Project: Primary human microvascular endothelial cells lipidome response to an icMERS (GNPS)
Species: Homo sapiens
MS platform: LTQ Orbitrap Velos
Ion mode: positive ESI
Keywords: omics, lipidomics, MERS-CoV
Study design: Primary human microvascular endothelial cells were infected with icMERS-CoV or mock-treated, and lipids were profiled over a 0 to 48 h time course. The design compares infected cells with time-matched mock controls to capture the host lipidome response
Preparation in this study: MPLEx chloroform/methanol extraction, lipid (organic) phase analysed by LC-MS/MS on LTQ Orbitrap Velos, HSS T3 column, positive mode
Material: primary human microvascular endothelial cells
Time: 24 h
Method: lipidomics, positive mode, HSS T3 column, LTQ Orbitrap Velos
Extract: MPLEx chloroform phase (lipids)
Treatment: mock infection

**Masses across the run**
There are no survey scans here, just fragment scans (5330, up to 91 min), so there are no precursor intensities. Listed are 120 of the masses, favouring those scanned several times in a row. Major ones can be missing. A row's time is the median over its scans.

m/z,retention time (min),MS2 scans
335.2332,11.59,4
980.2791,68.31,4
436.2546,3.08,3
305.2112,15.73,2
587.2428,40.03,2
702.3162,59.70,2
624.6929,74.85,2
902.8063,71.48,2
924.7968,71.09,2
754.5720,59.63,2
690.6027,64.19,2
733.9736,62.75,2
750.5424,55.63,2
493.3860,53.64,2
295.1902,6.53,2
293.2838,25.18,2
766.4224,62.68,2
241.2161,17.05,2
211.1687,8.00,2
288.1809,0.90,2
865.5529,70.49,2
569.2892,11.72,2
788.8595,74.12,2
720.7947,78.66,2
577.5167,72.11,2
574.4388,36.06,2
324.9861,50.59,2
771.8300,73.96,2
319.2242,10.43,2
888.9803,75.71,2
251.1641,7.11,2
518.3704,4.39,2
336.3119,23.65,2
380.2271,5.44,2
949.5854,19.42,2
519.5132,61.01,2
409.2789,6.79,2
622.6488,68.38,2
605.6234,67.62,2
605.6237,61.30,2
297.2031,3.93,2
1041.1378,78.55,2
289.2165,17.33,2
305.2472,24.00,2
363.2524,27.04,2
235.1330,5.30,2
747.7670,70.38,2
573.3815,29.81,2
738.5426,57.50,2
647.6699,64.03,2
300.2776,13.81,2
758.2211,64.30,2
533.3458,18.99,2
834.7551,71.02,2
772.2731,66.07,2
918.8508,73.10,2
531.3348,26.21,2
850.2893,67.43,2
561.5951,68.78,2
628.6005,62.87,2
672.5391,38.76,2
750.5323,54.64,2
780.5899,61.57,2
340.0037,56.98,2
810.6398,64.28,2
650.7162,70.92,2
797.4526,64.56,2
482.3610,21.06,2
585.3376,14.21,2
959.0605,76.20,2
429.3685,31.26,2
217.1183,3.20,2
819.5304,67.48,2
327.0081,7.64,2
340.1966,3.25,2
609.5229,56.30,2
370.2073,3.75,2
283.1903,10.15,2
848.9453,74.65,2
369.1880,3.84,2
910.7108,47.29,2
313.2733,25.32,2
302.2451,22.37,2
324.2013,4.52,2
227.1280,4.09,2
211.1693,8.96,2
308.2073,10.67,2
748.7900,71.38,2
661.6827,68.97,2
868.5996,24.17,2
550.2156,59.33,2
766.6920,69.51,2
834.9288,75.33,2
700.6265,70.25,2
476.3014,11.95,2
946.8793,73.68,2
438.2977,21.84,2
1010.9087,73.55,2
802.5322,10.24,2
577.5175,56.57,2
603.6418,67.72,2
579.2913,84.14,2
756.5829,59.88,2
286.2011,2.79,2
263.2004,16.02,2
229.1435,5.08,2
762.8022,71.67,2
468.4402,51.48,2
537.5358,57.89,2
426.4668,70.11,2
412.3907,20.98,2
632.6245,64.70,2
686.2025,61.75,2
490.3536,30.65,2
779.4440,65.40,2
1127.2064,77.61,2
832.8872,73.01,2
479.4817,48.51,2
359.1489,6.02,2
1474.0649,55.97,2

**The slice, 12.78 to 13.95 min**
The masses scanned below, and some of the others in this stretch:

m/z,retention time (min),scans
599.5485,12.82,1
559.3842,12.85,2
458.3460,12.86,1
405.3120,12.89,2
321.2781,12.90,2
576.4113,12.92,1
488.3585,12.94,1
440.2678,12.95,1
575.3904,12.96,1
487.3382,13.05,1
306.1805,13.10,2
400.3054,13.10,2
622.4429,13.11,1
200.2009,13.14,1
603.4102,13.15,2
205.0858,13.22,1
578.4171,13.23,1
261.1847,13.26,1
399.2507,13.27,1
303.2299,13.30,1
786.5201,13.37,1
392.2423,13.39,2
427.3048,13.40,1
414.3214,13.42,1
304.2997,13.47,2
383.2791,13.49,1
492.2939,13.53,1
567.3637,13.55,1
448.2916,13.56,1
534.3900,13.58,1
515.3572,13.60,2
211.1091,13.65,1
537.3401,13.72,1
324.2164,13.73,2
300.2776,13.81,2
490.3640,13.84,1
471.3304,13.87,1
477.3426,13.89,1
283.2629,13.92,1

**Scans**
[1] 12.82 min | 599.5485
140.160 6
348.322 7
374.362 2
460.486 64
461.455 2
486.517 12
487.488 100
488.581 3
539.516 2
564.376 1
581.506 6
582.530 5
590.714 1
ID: The ion is C35H67N8+. A better scan would help confirm this.

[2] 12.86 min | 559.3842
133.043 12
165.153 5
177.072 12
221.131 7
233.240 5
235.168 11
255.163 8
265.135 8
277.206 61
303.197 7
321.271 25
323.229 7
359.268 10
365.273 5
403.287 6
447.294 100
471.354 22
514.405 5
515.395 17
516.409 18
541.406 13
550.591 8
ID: The ion is C30H55O9+. A better scan would help confirm this. Some main peaks are unassigned, so the spectrum may be mixed.

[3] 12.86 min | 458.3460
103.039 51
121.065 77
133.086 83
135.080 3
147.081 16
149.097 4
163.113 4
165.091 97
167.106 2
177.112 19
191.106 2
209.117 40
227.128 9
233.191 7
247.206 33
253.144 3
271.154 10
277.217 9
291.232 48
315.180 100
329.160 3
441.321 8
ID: Tentatively CCCCCCC(C)(C)c1ccc(OCCOCCOCCOCCOCCO)cc1 or a related isomer (C25H44O6, [M+NH4]+).
Candidates for C25H44O6 [M+NH4]+, with the chance of each:
CCCCCCC(C)(C)c1ccc(OCCOCCOCCOCCOCCO)cc1, p=39%
CCCCCCCCCc1ccc(OCCOCCOCCOCCOCCO)cc1, p=16%
not listed, p=45%
Peak formulas, by exact mass:
103.039 = C4H7O3+
121.065 = C8H9O+
147.081 = C10H11O+
149.097 = C10H13O+
165.091 = C10H13O2+
209.117 = C12H17O3+
227.128 = C12H19O4+
233.191 = C16H25O+
247.206 = C17H27O+
271.154 = C14H23O5+
315.180 = C16H27O6+
441.321 = C25H45O6+ (NH3 lost)

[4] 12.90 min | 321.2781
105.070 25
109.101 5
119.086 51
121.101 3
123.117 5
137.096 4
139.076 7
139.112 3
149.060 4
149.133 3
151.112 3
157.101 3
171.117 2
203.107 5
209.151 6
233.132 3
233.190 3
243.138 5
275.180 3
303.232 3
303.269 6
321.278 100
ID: The ion is C21H37O2+.
Peak formulas, by exact mass:
105.070 = C8H9+
109.101 = C8H13+
119.086 = C9H11+
121.101 = C9H13+
123.117 = C9H15+
137.096 = C9H13O+
139.076 = C8H11O2+
139.112 = C9H15O+
149.133 = C11H17+
151.112 = C10H15O+
157.101 = C12H13+
171.117 = C13H15+
233.190 = C16H25O+ (C5H12O lost)
303.269 = C21H35O+ (H2O lost)
321.278 = C21H37O2+ (precursor)

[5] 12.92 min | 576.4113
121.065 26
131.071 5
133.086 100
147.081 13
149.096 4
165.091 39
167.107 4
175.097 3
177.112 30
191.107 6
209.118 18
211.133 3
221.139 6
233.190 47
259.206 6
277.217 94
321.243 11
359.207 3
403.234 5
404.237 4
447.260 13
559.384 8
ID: Tentatively Anapoe-X-114, CC(C)(C)CC(C)(C)c1ccc(OCCOCCOCCOCCOCCOCCOCCOCCO)cc1 (C30H54O9, [M+NH4]+).
Candidates for C30H54O9 [M+NH4]+, with the chance of each:
Anapoe-X-114, CC(C)(C)CC(C)(C)c1ccc(OCCOCCOCCOCCOCCOCCOCCOCCO)cc1, p=61%
not listed, p=39%
Peak formulas, by exact mass:
121.065 = C8H9O+
131.071 = C6H11O3+
133.086 = C6H13O3+
147.081 = C10H11O+
165.091 = C10H13O2+
177.112 = C8H17O4+
191.107 = C12H15O2+
209.118 = C12H17O3+
221.139 = C10H21O5+
233.190 = C16H25O+
259.206 = C18H27O+
277.217 = C18H29O2+
403.234 = C20H35O8+
447.260 = C22H39O9+
559.384 = C30H55O9+ (NH3 lost)

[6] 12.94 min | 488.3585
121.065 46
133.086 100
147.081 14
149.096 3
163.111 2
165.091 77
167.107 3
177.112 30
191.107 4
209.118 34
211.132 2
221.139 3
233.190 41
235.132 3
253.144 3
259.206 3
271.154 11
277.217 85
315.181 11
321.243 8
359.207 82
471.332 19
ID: Likely CC(C)(C)CC(C)(C)c1ccc(OCCOCCOCCOCCOCCOCCO)cc1 (C26H46O7, [M+NH4]+).
Candidates for C26H46O7 [M+NH4]+, with the chance of each:
CC(C)(C)CC(C)(C)c1ccc(OCCOCCOCCOCCOCCOCCO)cc1, p=73%
not listed, p=27%
Peak formulas, by exact mass:
121.065 = C8H9O+
147.081 = C10H11O+
165.091 = C10H13O2+
191.107 = C12H15O2+
209.118 = C12H17O3+
233.190 = C16H25O+
271.154 = C14H23O5+
315.181 = C16H27O6+
359.207 = C18H31O7+
471.332 = C26H47O7+ (NH3 lost)

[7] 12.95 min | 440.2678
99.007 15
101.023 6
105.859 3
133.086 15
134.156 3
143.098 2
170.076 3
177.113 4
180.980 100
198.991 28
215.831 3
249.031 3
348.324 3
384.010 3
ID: Tentatively Docusate, CCCCC(CC)COC(=O)CC(C(=O)OCC(CC)CCCC)S(=O)(=O)O (C20H38O7S, [M+NH4]+).
Candidates for C20H38O7S [M+NH4]+, with the chance of each:
Docusate, CCCCC(CC)COC(=O)CC(C(=O)OCC(CC)CCCC)S(=O)(=O)O, p=64%
1,4-dioctoxy-1,4-dioxobutane-2-sulfonic acid, CCCCCCCCOC(=O)CC(C(=O)OCCCCCCCC)S(=O)(=O)O, p=7%
1,4-di(octan-3-yloxy)-1,4-dioxobutane-2-sulfonic acid, CCCCCC(CC)OC(=O)CC(C(=O)OC(CC)CCCCC)S(=O)(=O)O, p=4%
4-hexadecoxy-4-oxo-3-sulfobutanoic acid, CCCCCCCCCCCCCCCCOC(=O)C(CC(=O)O)S(=O)(=O)O, p=4%
1,4-di(octan-4-yloxy)-1,4-dioxobutane-2-sulfonic acid, CCCCC(CCC)OC(=O)CC(C(=O)OC(CCC)CCCC)S(=O)(=O)O, p=3%
not listed, p=18%
Peak formulas, by exact mass:
99.007 = C4H3O3+
101.023 = C4H5O3+
133.086 = C6H13O3+
177.113 = C8H17O4+
180.980 = C4H5O6S+
198.991 = C4H7O7S+

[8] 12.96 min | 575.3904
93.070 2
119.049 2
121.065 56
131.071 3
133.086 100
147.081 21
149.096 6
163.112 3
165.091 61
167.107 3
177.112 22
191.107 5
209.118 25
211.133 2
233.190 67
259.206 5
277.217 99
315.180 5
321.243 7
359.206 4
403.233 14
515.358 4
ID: Fragments with one fitting formula: 165.091 C10H13O2+, 149.096 C10H13O+, 133.086 C6H13O3+, 121.065 C8H9O+. Tentative formulas, best first: C29H55N2O9+, score 0.32; C32H56NaO7+, score 0.10. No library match.

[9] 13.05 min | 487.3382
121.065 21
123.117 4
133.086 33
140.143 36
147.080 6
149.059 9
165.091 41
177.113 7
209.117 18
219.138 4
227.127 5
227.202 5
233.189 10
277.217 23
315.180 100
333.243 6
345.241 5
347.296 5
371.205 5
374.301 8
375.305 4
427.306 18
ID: Fragments with one fitting formula: 140.143 C9H18N+, 133.086 C6H13O3+, 121.065 C8H9O+. Tentative formulas, best first: C25H47N2O7+, score 0.15. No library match.

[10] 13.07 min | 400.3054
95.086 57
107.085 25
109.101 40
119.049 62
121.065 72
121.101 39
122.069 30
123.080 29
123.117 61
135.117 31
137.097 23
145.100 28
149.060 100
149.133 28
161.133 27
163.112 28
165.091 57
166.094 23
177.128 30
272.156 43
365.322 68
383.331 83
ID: Tentative composition C22H42NO5+.
Peak formulas, by exact mass:
95.086 = C7H11+
107.085 = C8H11+
109.101 = C8H13+
119.049 = C8H7O+
121.065 = C8H9O+
121.101 = C9H13+
123.080 = C8H11O+
123.117 = C9H15+
135.117 = C10H15+
137.097 = C9H13O+
149.060 = C9H9O2+
149.133 = C11H17+
161.133 = C12H17+
163.112 = C11H15O+
165.091 = C10H13O2+
177.128 = C12H17O+

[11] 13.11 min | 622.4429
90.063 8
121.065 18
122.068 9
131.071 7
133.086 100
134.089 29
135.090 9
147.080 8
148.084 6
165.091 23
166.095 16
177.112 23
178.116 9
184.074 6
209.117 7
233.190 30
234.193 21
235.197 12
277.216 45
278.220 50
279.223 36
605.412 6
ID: Tentative composition C32H62NO10+. What was isolated is the M+2 isotope of that ion.

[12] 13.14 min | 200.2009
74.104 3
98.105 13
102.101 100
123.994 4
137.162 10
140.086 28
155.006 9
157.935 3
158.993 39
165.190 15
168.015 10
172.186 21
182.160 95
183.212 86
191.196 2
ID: Tentative composition C12H26NO+. Some main peaks are unassigned, so the spectrum may be mixed.

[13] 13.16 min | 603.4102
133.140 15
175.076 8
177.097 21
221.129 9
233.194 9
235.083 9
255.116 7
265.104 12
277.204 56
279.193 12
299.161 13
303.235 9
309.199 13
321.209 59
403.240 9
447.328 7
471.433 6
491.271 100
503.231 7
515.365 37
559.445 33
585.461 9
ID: Tentative composition C32H59O10+. A better scan would help confirm this. Some main peaks are unassigned, so the spectrum may be mixed.

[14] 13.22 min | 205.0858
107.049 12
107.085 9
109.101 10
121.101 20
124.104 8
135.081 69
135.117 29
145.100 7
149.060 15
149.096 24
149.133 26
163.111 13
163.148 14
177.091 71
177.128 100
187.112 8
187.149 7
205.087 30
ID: Tentative composition C12H13O3+.
Peak formulas, by exact mass:
107.049 = C7H7O+ (C5H6O2 lost)
107.085 = C8H11+ (C4H2O3 lost)
121.101 = C9H13+ (C3O3 lost)
135.081 = C9H11O+ (C3H2O2 lost)
149.060 = C9H9O2+ (C3H4O lost)
149.096 = C10H13O+ (C2O2 lost)
177.091 = C11H13O2+ (CO lost)
205.087 = C12H13O3+ (precursor)

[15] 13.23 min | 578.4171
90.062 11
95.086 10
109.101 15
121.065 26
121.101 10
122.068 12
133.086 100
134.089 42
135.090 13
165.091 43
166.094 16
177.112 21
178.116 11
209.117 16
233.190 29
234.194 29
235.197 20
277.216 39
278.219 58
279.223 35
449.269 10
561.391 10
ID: Fragments with one fitting formula: 165.091 C10H13O2+, 133.086 C6H13O3+, 121.101 C9H13+, 121.065 C8H9O+, 109.101 C8H13+, 95.086 C7H11+. Tentative formulas, best first: C32H56N3O6+, score 0.12. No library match.

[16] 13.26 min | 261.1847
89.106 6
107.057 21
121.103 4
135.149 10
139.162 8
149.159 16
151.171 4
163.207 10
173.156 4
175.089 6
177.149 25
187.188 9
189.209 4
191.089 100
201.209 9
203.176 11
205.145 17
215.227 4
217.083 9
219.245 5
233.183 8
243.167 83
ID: The ion is C17H25O2+. A better scan would help confirm this. Some main peaks are unassigned, so the spectrum may be mixed.

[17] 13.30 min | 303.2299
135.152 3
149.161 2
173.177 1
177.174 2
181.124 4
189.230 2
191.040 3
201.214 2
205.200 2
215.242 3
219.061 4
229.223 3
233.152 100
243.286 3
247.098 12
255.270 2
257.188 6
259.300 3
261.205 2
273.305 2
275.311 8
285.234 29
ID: Tentative composition C18H32NaO2+. This ion alone may not settle the call.

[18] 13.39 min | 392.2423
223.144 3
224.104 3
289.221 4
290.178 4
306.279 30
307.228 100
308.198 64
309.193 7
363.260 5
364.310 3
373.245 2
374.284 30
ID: Tentative composition C22H34NO5+. A better scan would help confirm this.
Peak formulas, by exact mass:
307.228 = C19H31O3+ (C3H3NO2 lost)
308.198 = C18H28O4+•

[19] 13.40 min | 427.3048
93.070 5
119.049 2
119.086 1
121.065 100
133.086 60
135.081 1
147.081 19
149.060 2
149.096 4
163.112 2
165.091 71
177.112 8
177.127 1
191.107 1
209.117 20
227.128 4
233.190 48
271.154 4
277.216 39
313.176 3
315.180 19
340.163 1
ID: Tentatively CC(C)(C)CC(C)(C)c1ccc(OCCOCCOCCOCCOCCO)cc1 (C24H42O6, [M+H]+).
Candidates for C24H42O6 [M+H]+, with the chance of each:
CC(C)(C)CC(C)(C)c1ccc(OCCOCCOCCOCCOCCO)cc1, p=69%
CCCCCC(C)(C)c1ccc(OCCOCCOCCOCCOCCO)cc1, p=4%
not listed, p=27%
Peak formulas, by exact mass:
93.070 = C7H9+
121.065 = C8H9O+
147.081 = C10H11O+
149.096 = C10H13O+
165.091 = C10H13O2+
209.117 = C12H17O3+
227.128 = C12H19O4+
233.190 = C16H25O+
271.154 = C14H23O5+
277.216 = C18H29O2+
315.180 = C16H27O6+

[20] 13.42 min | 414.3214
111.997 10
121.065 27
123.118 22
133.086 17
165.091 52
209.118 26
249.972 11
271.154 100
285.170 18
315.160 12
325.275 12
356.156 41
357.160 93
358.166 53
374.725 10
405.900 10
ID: Tentative composition C23H44NO5+.
Peak formulas, by exact mass:
121.065 = C8H9O+
123.118 = C9H15+
165.091 = C10H13O2+
209.118 = C12H17O3+
271.154 = C14H23O5+
285.170 = C15H25O5+
325.275 = C20H37O3+ (C3H7NO2 lost)

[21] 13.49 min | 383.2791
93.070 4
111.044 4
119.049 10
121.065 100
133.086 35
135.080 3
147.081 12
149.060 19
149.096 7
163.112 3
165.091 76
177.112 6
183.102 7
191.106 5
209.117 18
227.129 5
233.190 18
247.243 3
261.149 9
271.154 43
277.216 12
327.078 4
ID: Likely Triton X-45(n=4), CC(C)(C)CC(C)(C)c1ccc(OCCOCCOCCOCCO)cc1 (C22H38O5, [M+H]+).
Candidates for C22H38O5 [M+H]+, with the chance of each:
Triton X-45(n=4), CC(C)(C)CC(C)(C)c1ccc(OCCOCCOCCOCCO)cc1, p=75%
not listed, p=25%
Peak formulas, by exact mass:
119.049 = C8H7O+
121.065 = C8H9O+
147.081 = C10H11O+
149.060 = C9H9O2+
149.096 = C10H13O+
165.091 = C10H13O2+
183.102 = C10H15O3+
191.106 = C12H15O2+
209.117 = C12H17O3+
227.129 = C12H19O4+
233.190 = C16H25O+
271.154 = C14H23O5+
277.216 = C18H29O2+

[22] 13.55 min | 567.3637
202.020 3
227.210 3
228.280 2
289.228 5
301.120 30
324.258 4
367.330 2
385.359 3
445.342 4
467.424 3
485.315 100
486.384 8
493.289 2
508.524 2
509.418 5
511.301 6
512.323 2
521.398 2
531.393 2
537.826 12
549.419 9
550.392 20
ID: Tentative composition C30H51N2O8+. A better scan would help confirm this.
Peak formulas, by exact mass:
289.228 = C18H29N2O+
445.342 = C27H45N2O3+
485.315 = C29H43NO5+•
511.301 = C26H43N2O8+ (C4H8 lost)

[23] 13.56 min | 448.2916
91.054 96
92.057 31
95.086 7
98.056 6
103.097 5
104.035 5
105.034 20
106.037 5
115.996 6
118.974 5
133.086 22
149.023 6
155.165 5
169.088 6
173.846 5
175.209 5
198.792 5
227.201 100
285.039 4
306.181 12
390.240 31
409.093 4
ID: Fragments with one fitting formula: 133.086 C6H13O3+, 91.054 C7H7+. No formula scored well. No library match.

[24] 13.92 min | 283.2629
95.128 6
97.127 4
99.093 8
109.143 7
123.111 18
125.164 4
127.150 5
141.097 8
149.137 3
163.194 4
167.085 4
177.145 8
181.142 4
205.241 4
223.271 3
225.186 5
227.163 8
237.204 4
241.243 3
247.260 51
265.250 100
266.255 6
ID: Tentative composition C18H35O2+.

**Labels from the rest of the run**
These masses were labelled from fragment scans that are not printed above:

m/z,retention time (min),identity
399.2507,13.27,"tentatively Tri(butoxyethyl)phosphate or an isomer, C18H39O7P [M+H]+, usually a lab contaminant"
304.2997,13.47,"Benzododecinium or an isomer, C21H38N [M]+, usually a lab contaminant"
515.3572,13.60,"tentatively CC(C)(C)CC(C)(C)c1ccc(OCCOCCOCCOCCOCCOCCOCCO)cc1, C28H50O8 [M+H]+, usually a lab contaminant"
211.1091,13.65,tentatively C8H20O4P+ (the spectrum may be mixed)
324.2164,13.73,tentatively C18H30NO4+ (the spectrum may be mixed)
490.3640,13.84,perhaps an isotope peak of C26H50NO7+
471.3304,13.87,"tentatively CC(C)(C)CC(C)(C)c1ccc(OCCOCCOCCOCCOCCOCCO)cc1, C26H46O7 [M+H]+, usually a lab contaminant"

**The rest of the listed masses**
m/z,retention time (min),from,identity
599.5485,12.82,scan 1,probably C35H67N8+
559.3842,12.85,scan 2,"probably C30H55O9+ (the spectrum may be mixed), in a PEG-type series, so probably a contaminant"
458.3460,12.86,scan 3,"tentatively CCCCCCC(C)(C)c1ccc(OCCOCCOCCOCCOCCO)cc1 or an isomer, C25H44O6 [M+NH4]+, usually a lab contaminant"
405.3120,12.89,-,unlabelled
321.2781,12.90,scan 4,C21H37O2+
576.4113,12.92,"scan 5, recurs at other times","tentatively Anapoe-X-114, C30H54O9 [M+NH4]+, usually a lab contaminant (perhaps background, or a peak's tail)"
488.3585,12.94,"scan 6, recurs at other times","likely CC(C)(C)CC(C)(C)c1ccc(OCCOCCOCCOCCOCCOCCO)cc1, C26H46O7 [M+NH4]+, usually a lab contaminant (perhaps background, or a peak's tail)"
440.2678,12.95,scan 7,"tentatively Docusate, C20H38O7S [M+NH4]+, usually a lab contaminant"
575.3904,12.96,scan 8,unlabelled
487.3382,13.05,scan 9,unlabelled
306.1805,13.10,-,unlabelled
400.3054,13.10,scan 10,tentatively C22H42NO5+
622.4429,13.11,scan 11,perhaps an isotope peak of C32H62NO10+
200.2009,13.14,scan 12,tentatively C12H26NO+ (the spectrum may be mixed)
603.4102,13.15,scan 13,"tentatively C32H59O10+ (the spectrum may be mixed), in a PEG-type series, so probably a contaminant"
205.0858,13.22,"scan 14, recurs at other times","tentatively C12H13O3+ (perhaps background, or a peak's tail)"
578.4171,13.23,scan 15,unlabelled
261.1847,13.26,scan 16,probably C17H25O2+ (the spectrum may be mixed)
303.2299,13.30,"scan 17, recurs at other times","tentatively C18H32NaO2+ (perhaps background, or a peak's tail)"
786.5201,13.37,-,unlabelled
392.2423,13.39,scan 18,tentatively C22H34NO5+
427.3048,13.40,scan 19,"tentatively CC(C)(C)CC(C)(C)c1ccc(OCCOCCOCCOCCOCCO)cc1, C24H42O6 [M+H]+, usually a lab contaminant"
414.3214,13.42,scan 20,tentatively C23H44NO5+
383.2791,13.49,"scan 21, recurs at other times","likely Triton X-45(n=4), C22H38O5 [M+H]+, usually a lab contaminant (perhaps background, or a peak's tail)"
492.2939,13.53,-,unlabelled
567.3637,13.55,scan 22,tentatively C30H51N2O8+
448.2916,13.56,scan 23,unlabelled
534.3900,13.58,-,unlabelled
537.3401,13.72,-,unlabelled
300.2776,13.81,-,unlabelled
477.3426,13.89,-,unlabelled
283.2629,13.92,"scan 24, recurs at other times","tentatively C18H35O2+ (perhaps background, or a peak's tail)"